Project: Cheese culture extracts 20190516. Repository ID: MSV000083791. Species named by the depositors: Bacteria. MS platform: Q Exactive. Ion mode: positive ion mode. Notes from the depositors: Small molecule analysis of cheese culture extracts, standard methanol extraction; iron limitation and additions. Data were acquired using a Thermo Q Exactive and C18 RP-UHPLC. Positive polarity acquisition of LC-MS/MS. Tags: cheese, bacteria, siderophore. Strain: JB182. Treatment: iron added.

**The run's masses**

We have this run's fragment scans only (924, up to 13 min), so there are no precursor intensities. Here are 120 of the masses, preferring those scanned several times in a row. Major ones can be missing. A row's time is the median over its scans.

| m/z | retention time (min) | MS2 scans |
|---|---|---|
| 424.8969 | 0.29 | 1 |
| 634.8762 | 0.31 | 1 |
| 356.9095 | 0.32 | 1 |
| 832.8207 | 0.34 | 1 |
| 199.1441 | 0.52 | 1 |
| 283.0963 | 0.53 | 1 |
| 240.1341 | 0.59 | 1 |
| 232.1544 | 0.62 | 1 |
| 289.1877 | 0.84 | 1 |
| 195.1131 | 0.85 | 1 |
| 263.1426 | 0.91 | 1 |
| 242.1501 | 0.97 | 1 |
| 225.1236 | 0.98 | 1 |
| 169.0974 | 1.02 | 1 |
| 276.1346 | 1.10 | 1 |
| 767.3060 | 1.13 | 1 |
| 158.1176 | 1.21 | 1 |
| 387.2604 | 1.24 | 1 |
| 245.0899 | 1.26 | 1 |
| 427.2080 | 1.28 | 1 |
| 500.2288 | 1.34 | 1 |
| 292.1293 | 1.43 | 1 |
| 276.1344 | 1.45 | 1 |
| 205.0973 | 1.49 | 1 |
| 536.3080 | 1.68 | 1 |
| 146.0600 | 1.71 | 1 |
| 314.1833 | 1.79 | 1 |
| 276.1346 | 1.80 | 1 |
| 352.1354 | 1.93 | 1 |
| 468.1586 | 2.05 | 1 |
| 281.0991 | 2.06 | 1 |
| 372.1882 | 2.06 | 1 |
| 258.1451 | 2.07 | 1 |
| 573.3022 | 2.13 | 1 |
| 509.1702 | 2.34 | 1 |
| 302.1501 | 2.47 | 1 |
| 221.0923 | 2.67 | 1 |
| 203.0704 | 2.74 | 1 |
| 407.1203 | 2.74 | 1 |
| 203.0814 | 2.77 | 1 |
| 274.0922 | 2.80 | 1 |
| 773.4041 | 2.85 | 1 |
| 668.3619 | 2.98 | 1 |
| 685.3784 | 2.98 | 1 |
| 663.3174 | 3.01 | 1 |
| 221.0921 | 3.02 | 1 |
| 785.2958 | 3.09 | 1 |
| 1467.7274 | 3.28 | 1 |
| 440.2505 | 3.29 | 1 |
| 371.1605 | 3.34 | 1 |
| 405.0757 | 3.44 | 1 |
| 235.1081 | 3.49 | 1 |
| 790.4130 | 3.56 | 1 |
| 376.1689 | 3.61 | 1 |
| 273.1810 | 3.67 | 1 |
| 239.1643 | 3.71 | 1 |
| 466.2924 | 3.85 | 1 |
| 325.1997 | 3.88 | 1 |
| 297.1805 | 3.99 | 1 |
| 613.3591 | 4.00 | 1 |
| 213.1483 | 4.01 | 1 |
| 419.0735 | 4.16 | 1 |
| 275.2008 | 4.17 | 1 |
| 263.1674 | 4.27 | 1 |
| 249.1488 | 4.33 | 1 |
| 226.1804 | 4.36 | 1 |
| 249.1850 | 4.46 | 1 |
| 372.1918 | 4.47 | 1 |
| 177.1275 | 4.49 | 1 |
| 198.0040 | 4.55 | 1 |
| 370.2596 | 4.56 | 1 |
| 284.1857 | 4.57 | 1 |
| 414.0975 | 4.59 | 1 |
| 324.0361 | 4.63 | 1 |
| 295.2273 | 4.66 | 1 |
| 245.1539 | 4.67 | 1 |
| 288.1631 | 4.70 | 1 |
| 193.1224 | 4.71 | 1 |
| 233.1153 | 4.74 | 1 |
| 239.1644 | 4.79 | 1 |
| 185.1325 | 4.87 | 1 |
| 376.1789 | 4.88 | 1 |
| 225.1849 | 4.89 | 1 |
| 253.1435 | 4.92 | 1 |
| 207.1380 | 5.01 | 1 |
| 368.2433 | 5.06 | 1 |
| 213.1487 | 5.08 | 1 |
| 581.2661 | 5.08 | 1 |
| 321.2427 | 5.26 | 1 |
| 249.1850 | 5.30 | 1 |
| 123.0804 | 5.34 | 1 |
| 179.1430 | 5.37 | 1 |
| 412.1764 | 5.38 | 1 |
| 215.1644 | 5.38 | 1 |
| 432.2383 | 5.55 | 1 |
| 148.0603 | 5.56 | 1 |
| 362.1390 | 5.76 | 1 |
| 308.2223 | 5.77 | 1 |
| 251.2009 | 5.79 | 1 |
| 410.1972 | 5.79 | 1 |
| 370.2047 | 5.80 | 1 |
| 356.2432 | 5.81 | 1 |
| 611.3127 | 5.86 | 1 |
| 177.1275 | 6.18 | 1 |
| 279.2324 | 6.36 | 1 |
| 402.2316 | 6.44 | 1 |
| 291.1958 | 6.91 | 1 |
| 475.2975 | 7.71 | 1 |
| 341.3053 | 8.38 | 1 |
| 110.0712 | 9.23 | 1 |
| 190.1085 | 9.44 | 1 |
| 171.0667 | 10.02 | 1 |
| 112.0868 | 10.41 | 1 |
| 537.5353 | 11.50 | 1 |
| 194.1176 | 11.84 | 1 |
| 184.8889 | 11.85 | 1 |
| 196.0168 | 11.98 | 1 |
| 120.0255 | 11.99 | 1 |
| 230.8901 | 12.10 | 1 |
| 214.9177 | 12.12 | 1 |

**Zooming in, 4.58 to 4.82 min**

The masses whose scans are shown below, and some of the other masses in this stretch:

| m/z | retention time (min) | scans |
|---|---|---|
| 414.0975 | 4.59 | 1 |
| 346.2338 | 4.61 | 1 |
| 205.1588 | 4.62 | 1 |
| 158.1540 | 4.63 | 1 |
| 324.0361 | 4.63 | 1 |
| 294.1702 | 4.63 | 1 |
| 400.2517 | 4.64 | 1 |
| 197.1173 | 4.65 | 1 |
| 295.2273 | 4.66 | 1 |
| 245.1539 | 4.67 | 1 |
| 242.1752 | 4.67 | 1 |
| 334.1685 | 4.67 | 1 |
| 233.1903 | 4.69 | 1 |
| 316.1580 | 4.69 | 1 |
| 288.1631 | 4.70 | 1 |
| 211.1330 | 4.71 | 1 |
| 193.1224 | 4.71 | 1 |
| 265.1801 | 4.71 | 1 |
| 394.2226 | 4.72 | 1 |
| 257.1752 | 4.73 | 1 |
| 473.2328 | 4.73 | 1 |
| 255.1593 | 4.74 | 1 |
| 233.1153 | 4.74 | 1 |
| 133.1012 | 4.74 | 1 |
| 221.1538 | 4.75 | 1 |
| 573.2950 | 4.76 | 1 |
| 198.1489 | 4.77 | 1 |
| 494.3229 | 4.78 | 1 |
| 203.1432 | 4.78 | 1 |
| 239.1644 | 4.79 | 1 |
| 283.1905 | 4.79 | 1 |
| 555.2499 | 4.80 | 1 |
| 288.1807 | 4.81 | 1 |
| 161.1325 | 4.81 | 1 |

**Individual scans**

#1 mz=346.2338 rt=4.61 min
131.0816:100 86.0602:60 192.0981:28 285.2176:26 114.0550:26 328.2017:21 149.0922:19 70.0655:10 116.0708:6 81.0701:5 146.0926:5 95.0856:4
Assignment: Ion C16H32N3O5+, likely [M+H]+ of C16H31N3O5; structure open.
Fragment ions: 70.0655: C4H8N+ | 81.0701: C6H9+ | 86.0602: C4H8NO+ | 95.0856: C7H11+ | 114.0550: C5H8NO2+ | 116.0708: C5H10NO2+ | 131.0816: C5H11N2O2+ | 146.0926: C5H12N3O2+ | 149.0922: C5H13N2O3+ | 192.0981: C6H14N3O4+ | 285.2176: C15H29N2O3+ (loss of CH3NO2)

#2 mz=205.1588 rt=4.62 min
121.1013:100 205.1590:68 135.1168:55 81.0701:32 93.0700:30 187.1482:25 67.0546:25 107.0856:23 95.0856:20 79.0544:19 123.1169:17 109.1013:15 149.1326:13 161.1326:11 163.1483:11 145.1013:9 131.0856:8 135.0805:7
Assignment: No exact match. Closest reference: FA 20:3 ([M+H-H2O]+ 289.2526), shifted by -84.0939 (-C6H12). That gives C14H21O+. Treat the relationship as a lead only.
Fragment ions: 67.0546: C5H7+ | 79.0544: C6H7+ | 81.0701: C6H9+ | 93.0700: C7H9+ | 95.0856: C7H11+ | 107.0856: C8H11+ (loss of C6H10O) | 109.1013: C8H13+ (loss of C6H8O) | 121.1013: C9H13+ (loss of C5H8O) | 123.1169: C9H15+ (loss of C5H6O) | 131.0856: C10H11+ (loss of C4H10O) | 135.1168: C10H15+ (loss of C4H6O) | 145.1013: C11H13+ (loss of C3H8O) | 149.1326: C11H17+ (loss of C3H4O) | 161.1326: C12H17+ (loss of C2H4O) | 163.1483: C12H19+ (loss of C2H2O) | 187.1482: C14H19+ (loss of H2O) | 205.1590: C14H21O+ precursor

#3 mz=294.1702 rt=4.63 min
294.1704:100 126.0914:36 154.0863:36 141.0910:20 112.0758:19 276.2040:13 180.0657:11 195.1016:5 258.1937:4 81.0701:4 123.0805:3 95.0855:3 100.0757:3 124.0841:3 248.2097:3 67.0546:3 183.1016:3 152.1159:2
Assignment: The ion is C16H24NO4+.
Fragment ions: 67.0546: C5H7+ | 81.0701: C6H9+ | 95.0855: C7H11+ | 100.0757: C5H10NO+ | 112.0758: C6H10NO+ | 123.0805: C8H11O+ | 126.0914: C7H12NO+ | 141.0910: C8H13O2+ | 154.0863: C8H12NO2+ | 180.0657: C9H10NO3+ | 183.1016: C10H15O3+ | 195.1016: C11H15O3+ (loss of C5H9NO) | 294.1704: C16H24NO4+ precursor

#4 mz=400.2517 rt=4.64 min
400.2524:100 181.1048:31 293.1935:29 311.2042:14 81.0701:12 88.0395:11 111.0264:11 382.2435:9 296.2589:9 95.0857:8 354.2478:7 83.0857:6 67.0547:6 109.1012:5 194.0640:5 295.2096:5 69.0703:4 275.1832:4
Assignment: Ion formula probably C21H38NO4S+.
Fragment ions: 67.0547: C5H7+ | 69.0703: C5H9+ | 81.0701: C6H9+ | 83.0857: C6H11+ | 88.0395: C3H6NO2+ | 95.0857: C7H11+ | 109.1012: C8H13+ | 111.0264: C6H7S+ | 181.1048: C11H17S+ | 194.0640: C10H12NOS+ | 275.1832: C18H27S+ | 293.1935: C18H29OS+ | 295.2096: C18H31OS+ | 296.2589: C18H34NO2+ | 311.2042: C18H31O2S+ (loss of C3H7NO2) | 400.2524: C21H38NO4S+ precursor

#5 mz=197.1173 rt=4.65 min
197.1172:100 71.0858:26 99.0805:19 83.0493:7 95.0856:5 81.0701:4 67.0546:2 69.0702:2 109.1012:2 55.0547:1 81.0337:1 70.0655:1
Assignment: The ion is C11H17O3+.
Fragment ions: 55.0547: C4H7+ | 67.0546: C5H7+ | 69.0702: C5H9+ | 71.0858: C5H11+ | 81.0337: C5H5O+ | 81.0701: C6H9+ | 83.0493: C5H7O+ | 95.0856: C7H11+ | 99.0805: C6H11O+ (loss of C5H6O2) | 109.1012: C8H13+ (loss of C3H4O3) | 197.1172: C11H17O3+ precursor

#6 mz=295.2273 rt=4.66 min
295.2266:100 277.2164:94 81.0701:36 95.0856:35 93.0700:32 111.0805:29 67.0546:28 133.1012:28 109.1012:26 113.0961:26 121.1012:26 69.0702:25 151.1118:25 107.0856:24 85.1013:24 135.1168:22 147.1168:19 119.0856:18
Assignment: The ion is C18H31O3+.
Fragment ions: 67.0546: C5H7+ | 69.0702: C5H9+ | 81.0701: C6H9+ | 85.1013: C6H13+ | 93.0700: C7H9+ | 95.0856: C7H11+ | 107.0856: C8H11+ | 109.1012: C8H13+ | 111.0805: C7H11O+ | 113.0961: C7H13O+ | 119.0856: C9H11+ | 121.1012: C9H13+ | 133.1012: C10H13+ | 135.1168: C10H15+ | 147.1168: C11H15+ | 151.1118: C10H15O+ | 277.2164: C18H29O2+ (loss of H2O) | 295.2266: C18H31O3+ precursor

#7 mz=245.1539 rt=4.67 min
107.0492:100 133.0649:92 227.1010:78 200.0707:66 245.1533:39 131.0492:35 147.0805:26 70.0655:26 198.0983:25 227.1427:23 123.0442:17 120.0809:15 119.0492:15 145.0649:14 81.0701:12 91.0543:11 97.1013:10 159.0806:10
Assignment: Neutral losses: H2O to 227.1427. Fragments with one fitting formula: 123.0442 C7H7O2+, 107.0492 C7H7O+, 97.1013 C7H13+, 91.0543 C7H7+, 81.0701 C6H9+, 70.0655 C4H8N+. Possible markers: 70.0655 (proline immonium).

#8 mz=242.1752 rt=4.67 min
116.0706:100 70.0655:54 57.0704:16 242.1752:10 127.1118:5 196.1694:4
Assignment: Ion C13H24NO3+, likely [M+H]+ of C13H23NO3; structure open.
Fragment ions: 57.0704: C4H9+ | 70.0655: C4H8N+ | 116.0706: C5H10NO2+ | 127.1118: C8H15O+ | 196.1694: C12H22NO+ (loss of CH2O2) | 242.1752: C13H24NO3+ precursor
Candidates for C13H23NO3 [M+H]+, with the chance of each: CC(C)CCCCC(=O)N1CCCC1C(=O)O (in silico), p=0.12 | CCC(C)CCCC(=O)N1CCCC1C(=O)O (in silico), p=0.03 | something else, p=0.85

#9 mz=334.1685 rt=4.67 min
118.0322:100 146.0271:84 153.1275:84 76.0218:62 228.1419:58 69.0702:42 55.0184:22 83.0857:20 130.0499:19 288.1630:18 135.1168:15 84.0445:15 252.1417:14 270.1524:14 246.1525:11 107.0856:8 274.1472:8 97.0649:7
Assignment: Ion C15H28NO5S+, likely [M+H]+ of C15H27NO5S; structure open.
Fragment ions: 55.0184: C3H3O+ | 69.0702: C5H9+ | 76.0218: C2H6NS+ | 83.0857: C6H11+ | 84.0445: C4H6NO+ | 97.0649: C6H9O+ | 107.0856: C8H11+ | 118.0322: C4H8NOS+ | 130.0499: C5H8NO3+ | 135.1168: C10H15+ | 146.0271: C5H8NO2S+ | 153.1275: C10H17O+ | 228.1419: C12H22NOS+ | 246.1525: C12H24NO2S+ (loss of C3H4O3) | 252.1417: C14H22NOS+ | 270.1524: C14H24NO2S+ (loss of CH2O2 + H2O) | 274.1472: C13H24NO3S+ (loss of C2H4O2) | 288.1630: C14H26NO3S+ (loss of CH2O2)
Candidates for C15H27NO5S [M+H]+, with the chance of each: CCCCCCCC(CC(=O)O)SCC(NC(C)=O)C(=O)O (in silico), p=0.11 | CCCCCCCC(O)CC(=O)SCC(NC(C)=O)C(=O)O (in silico), p=0.04 | something else, p=0.85

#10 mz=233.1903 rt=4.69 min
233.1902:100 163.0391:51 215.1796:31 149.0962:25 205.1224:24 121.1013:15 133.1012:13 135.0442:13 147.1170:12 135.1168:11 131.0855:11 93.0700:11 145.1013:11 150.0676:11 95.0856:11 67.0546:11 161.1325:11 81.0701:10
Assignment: The ion is C16H25O+.
Fragment ions: 67.0546: C5H7+ | 81.0701: C6H9+ | 93.0700: C7H9+ | 95.0856: C7H11+ | 121.1013: C9H13+ | 131.0855: C10H11+ | 133.1012: C10H13+ | 135.1168: C10H15+ (loss of C6H10O) | 145.1013: C11H13+ (loss of C5H12O) | 147.1170: C11H15+ (loss of C5H10O) | 149.0962: C10H13O+ (loss of C6H12) | 161.1325: C12H17+ (loss of C4H8O) | 215.1796: C16H23+ (loss of H2O) | 233.1902: C16H25O+ precursor

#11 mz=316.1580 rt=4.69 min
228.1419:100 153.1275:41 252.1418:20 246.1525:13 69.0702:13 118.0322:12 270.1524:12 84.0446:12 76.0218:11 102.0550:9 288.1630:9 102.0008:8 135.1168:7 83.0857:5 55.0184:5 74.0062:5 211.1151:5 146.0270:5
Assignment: Comes out with scan 9, and together they fit one molecule, C15H27NO5S, as [M+H]+ there and [M+H-H2O]+ here. The ion is then C15H26NO4S+.
Fragment ions: 55.0184: C3H3O+ | 69.0702: C5H9+ | 74.0062: C2H4NS+ | 76.0218: C2H6NS+ | 83.0857: C6H11+ | 84.0446: C4H6NO+ | 102.0008: C3H4NOS+ | 102.0550: C4H8NO2+ | 118.0322: C4H8NOS+ | 135.1168: C10H15+ | 146.0270: C5H8NO2S+ | 153.1275: C10H17O+ | 211.1151: C12H19OS+ | 228.1419: C12H22NOS+ (loss of C3H4O3) | 246.1525: C12H24NO2S+ (loss of C3H2O2) | 252.1418: C14H22NOS+ (loss of CH2O2 + H2O) | 270.1524: C14H24NO2S+ (loss of CH2O2) | 288.1630: C14H26NO3S+ (loss of CO)

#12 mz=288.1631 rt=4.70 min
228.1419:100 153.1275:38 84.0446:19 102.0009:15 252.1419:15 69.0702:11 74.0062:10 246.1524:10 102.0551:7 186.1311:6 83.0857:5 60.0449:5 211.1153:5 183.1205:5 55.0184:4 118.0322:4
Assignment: The ion is C14H26NO3S+.
Fragment ions: 55.0184: C3H3O+ | 60.0449: C2H6NO+ | 69.0702: C5H9+ | 74.0062: C2H4NS+ | 83.0857: C6H11+ | 84.0446: C4H6NO+ | 102.0009: C3H4NOS+ | 102.0551: C4H8NO2+ | 118.0322: C4H8NOS+ | 153.1275: C10H17O+ | 183.1205: C11H19S+ | 186.1311: C10H20NS+ | 211.1153: C12H19OS+ (loss of C2H7NO2) | 228.1419: C12H22NOS+ (loss of C2H4O2) | 246.1524: C12H24NO2S+ (loss of C2H2O) | 252.1419: C14H22NOS+ (loss of 2 H2O)

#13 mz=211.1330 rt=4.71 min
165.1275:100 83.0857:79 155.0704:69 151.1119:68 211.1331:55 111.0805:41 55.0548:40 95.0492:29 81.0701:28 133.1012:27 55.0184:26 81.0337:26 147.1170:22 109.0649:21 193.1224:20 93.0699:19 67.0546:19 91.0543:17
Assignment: Neutral losses: CH2O2 to 165.1275, C4H8 to 155.0704, C2H4O2 to 151.1119, CH2O2 + H2O to 147.1170. Fragments with one fitting formula: 165.1275 C11H17O+, 155.0704 C8H11O3+, 151.1119 C10H15O+, 147.1170 C11H15+, 133.1012 C10H13+, 111.0805 C7H11O+, 109.0649 C7H9O+, 95.0492 C6H7O+, 93.0699 C7H9+, 91.0543 C7H7+, 83.0857 C6H11+, 81.0701 C6H9+, 81.0337 C5H5O+, 67.0546 C5H7+, 55.0548 C4H7+, 55.0184 C3H3O+. Possible markers: 91.0543 (benzyl or tropylium).

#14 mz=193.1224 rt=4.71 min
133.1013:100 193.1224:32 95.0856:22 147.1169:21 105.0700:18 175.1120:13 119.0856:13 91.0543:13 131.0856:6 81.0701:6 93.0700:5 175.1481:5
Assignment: The ion is C12H17O2+.
Fragment ions: 81.0701: C6H9+ | 91.0543: C7H7+ | 93.0700: C7H9+ | 95.0856: C7H11+ (loss of C5H6O2) | 105.0700: C8H9+ (loss of C4H8O2) | 119.0856: C9H11+ (loss of C3H6O2) | 131.0856: C10H11+ (loss of C2H6O2) | 133.1013: C10H13+ (loss of C2H4O2) | 147.1169: C11H15+ (loss of CH2O2) | 175.1120: C12H15O+ (loss of H2O) | 193.1224: C12H17O2+ precursor

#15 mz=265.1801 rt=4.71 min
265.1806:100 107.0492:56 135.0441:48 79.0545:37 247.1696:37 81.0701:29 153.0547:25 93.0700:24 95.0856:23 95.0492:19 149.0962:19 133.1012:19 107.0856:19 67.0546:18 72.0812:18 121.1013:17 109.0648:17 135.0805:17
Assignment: Neutral losses: H2O to 247.1696. Fragments with one fitting formula: 153.0547 C8H9O3+, 149.0962 C10H13O+, 135.0805 C9H11O+, 133.1012 C10H13+, 121.1013 C9H13+, 109.0648 C7H9O+, 107.0856 C8H11+, 107.0492 C7H7O+, 95.0856 C7H11+, 95.0492 C6H7O+, 93.0700 C7H9+, 81.0701 C6H9+, 79.0545 C6H7+, 72.0812 C4H10N+, 67.0546 C5H7+.

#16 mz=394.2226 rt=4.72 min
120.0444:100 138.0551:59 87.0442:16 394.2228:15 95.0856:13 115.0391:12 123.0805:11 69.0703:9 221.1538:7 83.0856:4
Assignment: Ion C21H32NO6+, likely [M+H]+ of C21H31NO6; structure open.
Fragment ions: 69.0703: C5H9+ | 83.0856: C6H11+ | 87.0442: C4H7O2+ | 95.0856: C7H11+ | 115.0391: C5H7O3+ | 120.0444: C7H6NO+ | 123.0805: C8H11O+ | 138.0551: C7H8NO2+ | 221.1538: C14H21O2+ | 394.2228: C21H32NO6+ precursor

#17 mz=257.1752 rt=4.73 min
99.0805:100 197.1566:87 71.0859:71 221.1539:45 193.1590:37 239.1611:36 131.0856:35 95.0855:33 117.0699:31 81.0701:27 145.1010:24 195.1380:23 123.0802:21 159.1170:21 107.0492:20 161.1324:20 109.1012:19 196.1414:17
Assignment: Ion C14H25O4+, likely [M+H]+ of C14H24O4; structure open.
Fragment ions: 71.0859: C5H11+ | 81.0701: C6H9+ | 95.0855: C7H11+ | 99.0805: C6H11O+ | 107.0492: C7H7O+ | 109.1012: C8H13+ | 117.0699: C9H9+ | 123.0802: C8H11O+ | 131.0856: C10H11+ | 145.1010: C11H13+ | 159.1170: C12H15+ | 161.1324: C12H17+ | 193.1590: C13H21O+ (loss of CH2O2 + H2O) | 195.1380: C12H19O2+ (loss of C2H6O2) | 221.1539: C14H21O2+ (loss of 2 H2O)

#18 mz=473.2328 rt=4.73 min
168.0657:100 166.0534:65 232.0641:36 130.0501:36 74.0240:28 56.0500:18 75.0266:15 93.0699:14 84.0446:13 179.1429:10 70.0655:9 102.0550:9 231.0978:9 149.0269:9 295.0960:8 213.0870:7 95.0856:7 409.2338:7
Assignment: Fragments with one fitting formula: 168.0657 C8H10NO3+, 130.0501 C5H8NO3+, 102.0550 C4H8NO2+, 95.0856 C7H11+, 93.0699 C7H9+, 84.0446 C4H6NO+, 74.0240 C2H4NO2+, 70.0655 C4H8N+, 56.0500 C3H6N+. Tentative formulas, best first: C22H37N2O7S+, score 0.15.

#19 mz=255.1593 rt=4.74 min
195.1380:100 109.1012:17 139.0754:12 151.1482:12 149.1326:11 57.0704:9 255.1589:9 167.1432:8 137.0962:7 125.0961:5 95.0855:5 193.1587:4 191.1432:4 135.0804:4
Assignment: The ion is C14H23O4+.
Fragment ions: 57.0704: C4H9+ | 95.0855: C7H11+ | 109.1012: C8H13+ | 125.0961: C8H13O+ | 135.0804: C9H11O+ | 137.0962: C9H13O+ | 139.0754: C8H11O2+ | 149.1326: C11H17+ | 151.1482: C11H19+ | 167.1432: C11H19O+ (loss of C3H4O3) | 191.1432: C13H19O+ (loss of CH2O2 + H2O) | 193.1587: C13H21O+ (loss of CH2O3) | 195.1380: C12H19O2+ (loss of C2H4O2) | 255.1589: C14H23O4+ precursor

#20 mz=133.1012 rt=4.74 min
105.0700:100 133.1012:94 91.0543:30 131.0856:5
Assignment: The ion is C10H13+. Possibly formed in the source.
Fragment ions: 91.0543: C7H7+ (loss of C3H6) | 105.0700: C8H9+ (loss of C2H4) | 133.1012: C10H13+ precursor

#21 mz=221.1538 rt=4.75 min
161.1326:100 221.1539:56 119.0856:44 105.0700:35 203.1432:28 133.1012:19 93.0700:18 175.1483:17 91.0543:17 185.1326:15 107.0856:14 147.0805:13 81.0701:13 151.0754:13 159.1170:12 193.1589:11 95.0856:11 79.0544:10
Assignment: Comes out with scan 17, and the two masses fit one molecule, C14H24O4, as [M+H]+ there and [M+H-2H2O]+ here. That would make the ion C14H21O2+.
Fragment ions: 79.0544: C6H7+ | 81.0701: C6H9+ | 91.0543: C7H7+ | 93.0700: C7H9+ | 95.0856: C7H11+ | 105.0700: C8H9+ | 107.0856: C8H11+ | 119.0856: C9H11+ | 133.1012: C10H13+ (loss of C4H8O2) | 147.0805: C10H11O+ (loss of C4H10O) | 151.0754: C9H11O2+ (loss of C5H10) | 159.1170: C12H15+ (loss of C2H6O2) | 161.1326: C12H17+ (loss of C2H4O2) | 175.1483: C13H19+ (loss of CH2O2) | 185.1326: C14H17+ (loss of 2 H2O) | 193.1589: C13H21O+ (loss of CO) | 203.1432: C14H19O+ (loss of H2O) | 221.1539: C14H21O2+ precursor

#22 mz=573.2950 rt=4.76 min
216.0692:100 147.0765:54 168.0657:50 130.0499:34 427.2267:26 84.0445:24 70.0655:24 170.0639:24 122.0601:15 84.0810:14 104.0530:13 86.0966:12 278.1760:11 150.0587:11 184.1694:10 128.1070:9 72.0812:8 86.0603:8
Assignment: Fragments with one fitting formula: 168.0657 C8H10NO3+, 147.0765 C5H11N2O3+, 130.0499 C5H8NO3+, 128.1070 C7H14NO+, 122.0601 C7H8NO+, 86.0966 C5H12N+, 86.0603 C4H8NO+, 84.0810 C5H10N+, 84.0445 C4H6NO+, 72.0812 C4H10N+, 70.0655 C4H8N+. Possible markers: 84.0445 (glutamate or glutamine fragment), 70.0655 (proline immonium).

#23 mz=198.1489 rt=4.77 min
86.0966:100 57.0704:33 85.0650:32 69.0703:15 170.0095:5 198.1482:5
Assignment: The ion is C11H20NO2+.
Fragment ions: 57.0704: C4H9+ | 69.0703: C5H9+ | 85.0650: C5H9O+ | 86.0966: C5H12N+ | 198.1482: C11H20NO2+ precursor

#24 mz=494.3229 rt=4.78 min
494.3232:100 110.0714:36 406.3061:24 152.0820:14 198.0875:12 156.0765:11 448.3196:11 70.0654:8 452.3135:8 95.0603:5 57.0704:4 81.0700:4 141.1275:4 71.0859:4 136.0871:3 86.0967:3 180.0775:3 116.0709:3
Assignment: Ion C26H44N3O6+, likely [M+H]+ of C26H43N3O6; structure open.
Fragment ions: 57.0704: C4H9+ | 70.0654: C4H8N+ | 71.0859: C5H11+ | 81.0700: C6H9+ | 86.0967: C5H12N+ | 95.0603: C5H7N2+ | 110.0714: C5H8N3+ | 116.0709: C5H10NO2+ | 136.0871: C7H10N3+ | 141.1275: C9H17O+ | 152.0820: C7H10N3O+ | 156.0765: C6H10N3O2+ | 180.0775: C8H10N3O2+ | 198.0875: C8H12N3O3+ | 406.3061: C23H40N3O3+ (loss of C3H4O3) | 494.3232: C26H44N3O6+ precursor
Candidates for C26H43N3O6 [M+H]+, with the chance of each: CC(=O)N(C(=O)CCCCCCCCCCCCCCCCC(=O)O)C(Cc1cnc[nH]1)C(=O)O (in silico), p=0.17 | something else, p=0.83

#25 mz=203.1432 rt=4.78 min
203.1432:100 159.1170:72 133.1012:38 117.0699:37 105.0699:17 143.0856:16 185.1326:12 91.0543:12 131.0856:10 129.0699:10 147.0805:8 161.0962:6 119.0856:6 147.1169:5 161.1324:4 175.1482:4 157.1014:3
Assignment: The ion is C14H19O+.
Fragment ions: 91.0543: C7H7+ | 105.0699: C8H9+ (loss of C6H10O) | 117.0699: C9H9+ (loss of C5H10O) | 119.0856: C9H11+ (loss of C5H8O) | 129.0699: C10H9+ (loss of C4H10O) | 131.0856: C10H11+ (loss of C4H8O) | 133.1012: C10H13+ (loss of C4H6O) | 143.0856: C11H11+ (loss of C3H8O) | 147.0805: C10H11O+ (loss of C4H8) | 147.1169: C11H15+ (loss of C3H4O) | 157.1014: C12H13+ (loss of C2H6O) | 159.1170: C12H15+ (loss of C2H4O) | 161.0962: C11H13O+ (loss of C3H6) | 161.1324: C12H17+ (loss of C2H2O) | 175.1482: C13H19+ (loss of CO) | 185.1326: C14H17+ (loss of H2O) | 203.1432: C14H19O+ precursor

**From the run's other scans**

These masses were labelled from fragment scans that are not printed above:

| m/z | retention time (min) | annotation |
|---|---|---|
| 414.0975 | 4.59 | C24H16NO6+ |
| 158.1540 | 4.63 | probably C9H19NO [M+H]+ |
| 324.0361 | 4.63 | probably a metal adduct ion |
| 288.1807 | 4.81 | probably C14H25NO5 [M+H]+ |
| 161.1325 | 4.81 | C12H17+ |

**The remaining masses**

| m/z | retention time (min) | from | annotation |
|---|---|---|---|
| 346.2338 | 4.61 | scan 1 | probably C16H31N3O5 [M+H]+ |
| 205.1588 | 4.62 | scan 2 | C14H21O+ |
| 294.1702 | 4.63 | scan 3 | C16H24NO4+ |
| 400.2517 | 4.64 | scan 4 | tentatively C21H38NO4S+ |
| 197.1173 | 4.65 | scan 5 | C11H17O3+ |
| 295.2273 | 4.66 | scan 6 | C18H31O3+ |
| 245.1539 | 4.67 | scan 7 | unknown |
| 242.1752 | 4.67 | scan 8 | probably C13H23NO3 [M+H]+ |
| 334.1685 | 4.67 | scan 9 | probably C15H27NO5S [M+H]+ |
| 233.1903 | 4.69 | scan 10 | C16H25O+ |
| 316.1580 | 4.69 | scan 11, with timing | probably [M+H-H2O]+ of the molecule that gives 334.1685 (C15H27NO5S) |
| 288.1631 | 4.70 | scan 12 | C14H26NO3S+ |
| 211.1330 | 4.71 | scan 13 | unknown |
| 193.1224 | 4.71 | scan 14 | C12H17O2+ |
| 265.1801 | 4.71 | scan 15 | unknown |
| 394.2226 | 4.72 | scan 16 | probably C21H31NO6 [M+H]+ |
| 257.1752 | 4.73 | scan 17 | probably C14H24O4 [M+H]+ |
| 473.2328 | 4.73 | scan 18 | unknown |
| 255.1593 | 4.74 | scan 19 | C14H23O4+ |
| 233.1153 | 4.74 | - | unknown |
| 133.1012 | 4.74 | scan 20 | C10H13+ |
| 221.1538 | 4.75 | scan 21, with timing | probably [M+H-2H2O]+ of the molecule that gives 257.1752 (C14H24O4) |
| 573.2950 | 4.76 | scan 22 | unknown |
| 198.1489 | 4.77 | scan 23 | C11H20NO2+ |
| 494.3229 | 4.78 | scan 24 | probably C26H43N3O6 [M+H]+ |
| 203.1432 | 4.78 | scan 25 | C14H19O+ |
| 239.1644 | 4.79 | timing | probably [M+H-H2O]+ of the molecule that gives 257.1752 (C14H24O4) |
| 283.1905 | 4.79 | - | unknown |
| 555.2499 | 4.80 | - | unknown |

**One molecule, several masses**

- At 4.67 min, 2 masses probably come from one molecule, C15H27NO5S: 334.1685 [M+H]+ and 316.1580 [M+H-H2O]+.
- At 4.73 min, 3 masses probably come from one molecule, C14H24O4: 257.1752 [M+H]+, 239.1644 [M+H-H2O]+ and 221.1538 [M+H-2H2O]+.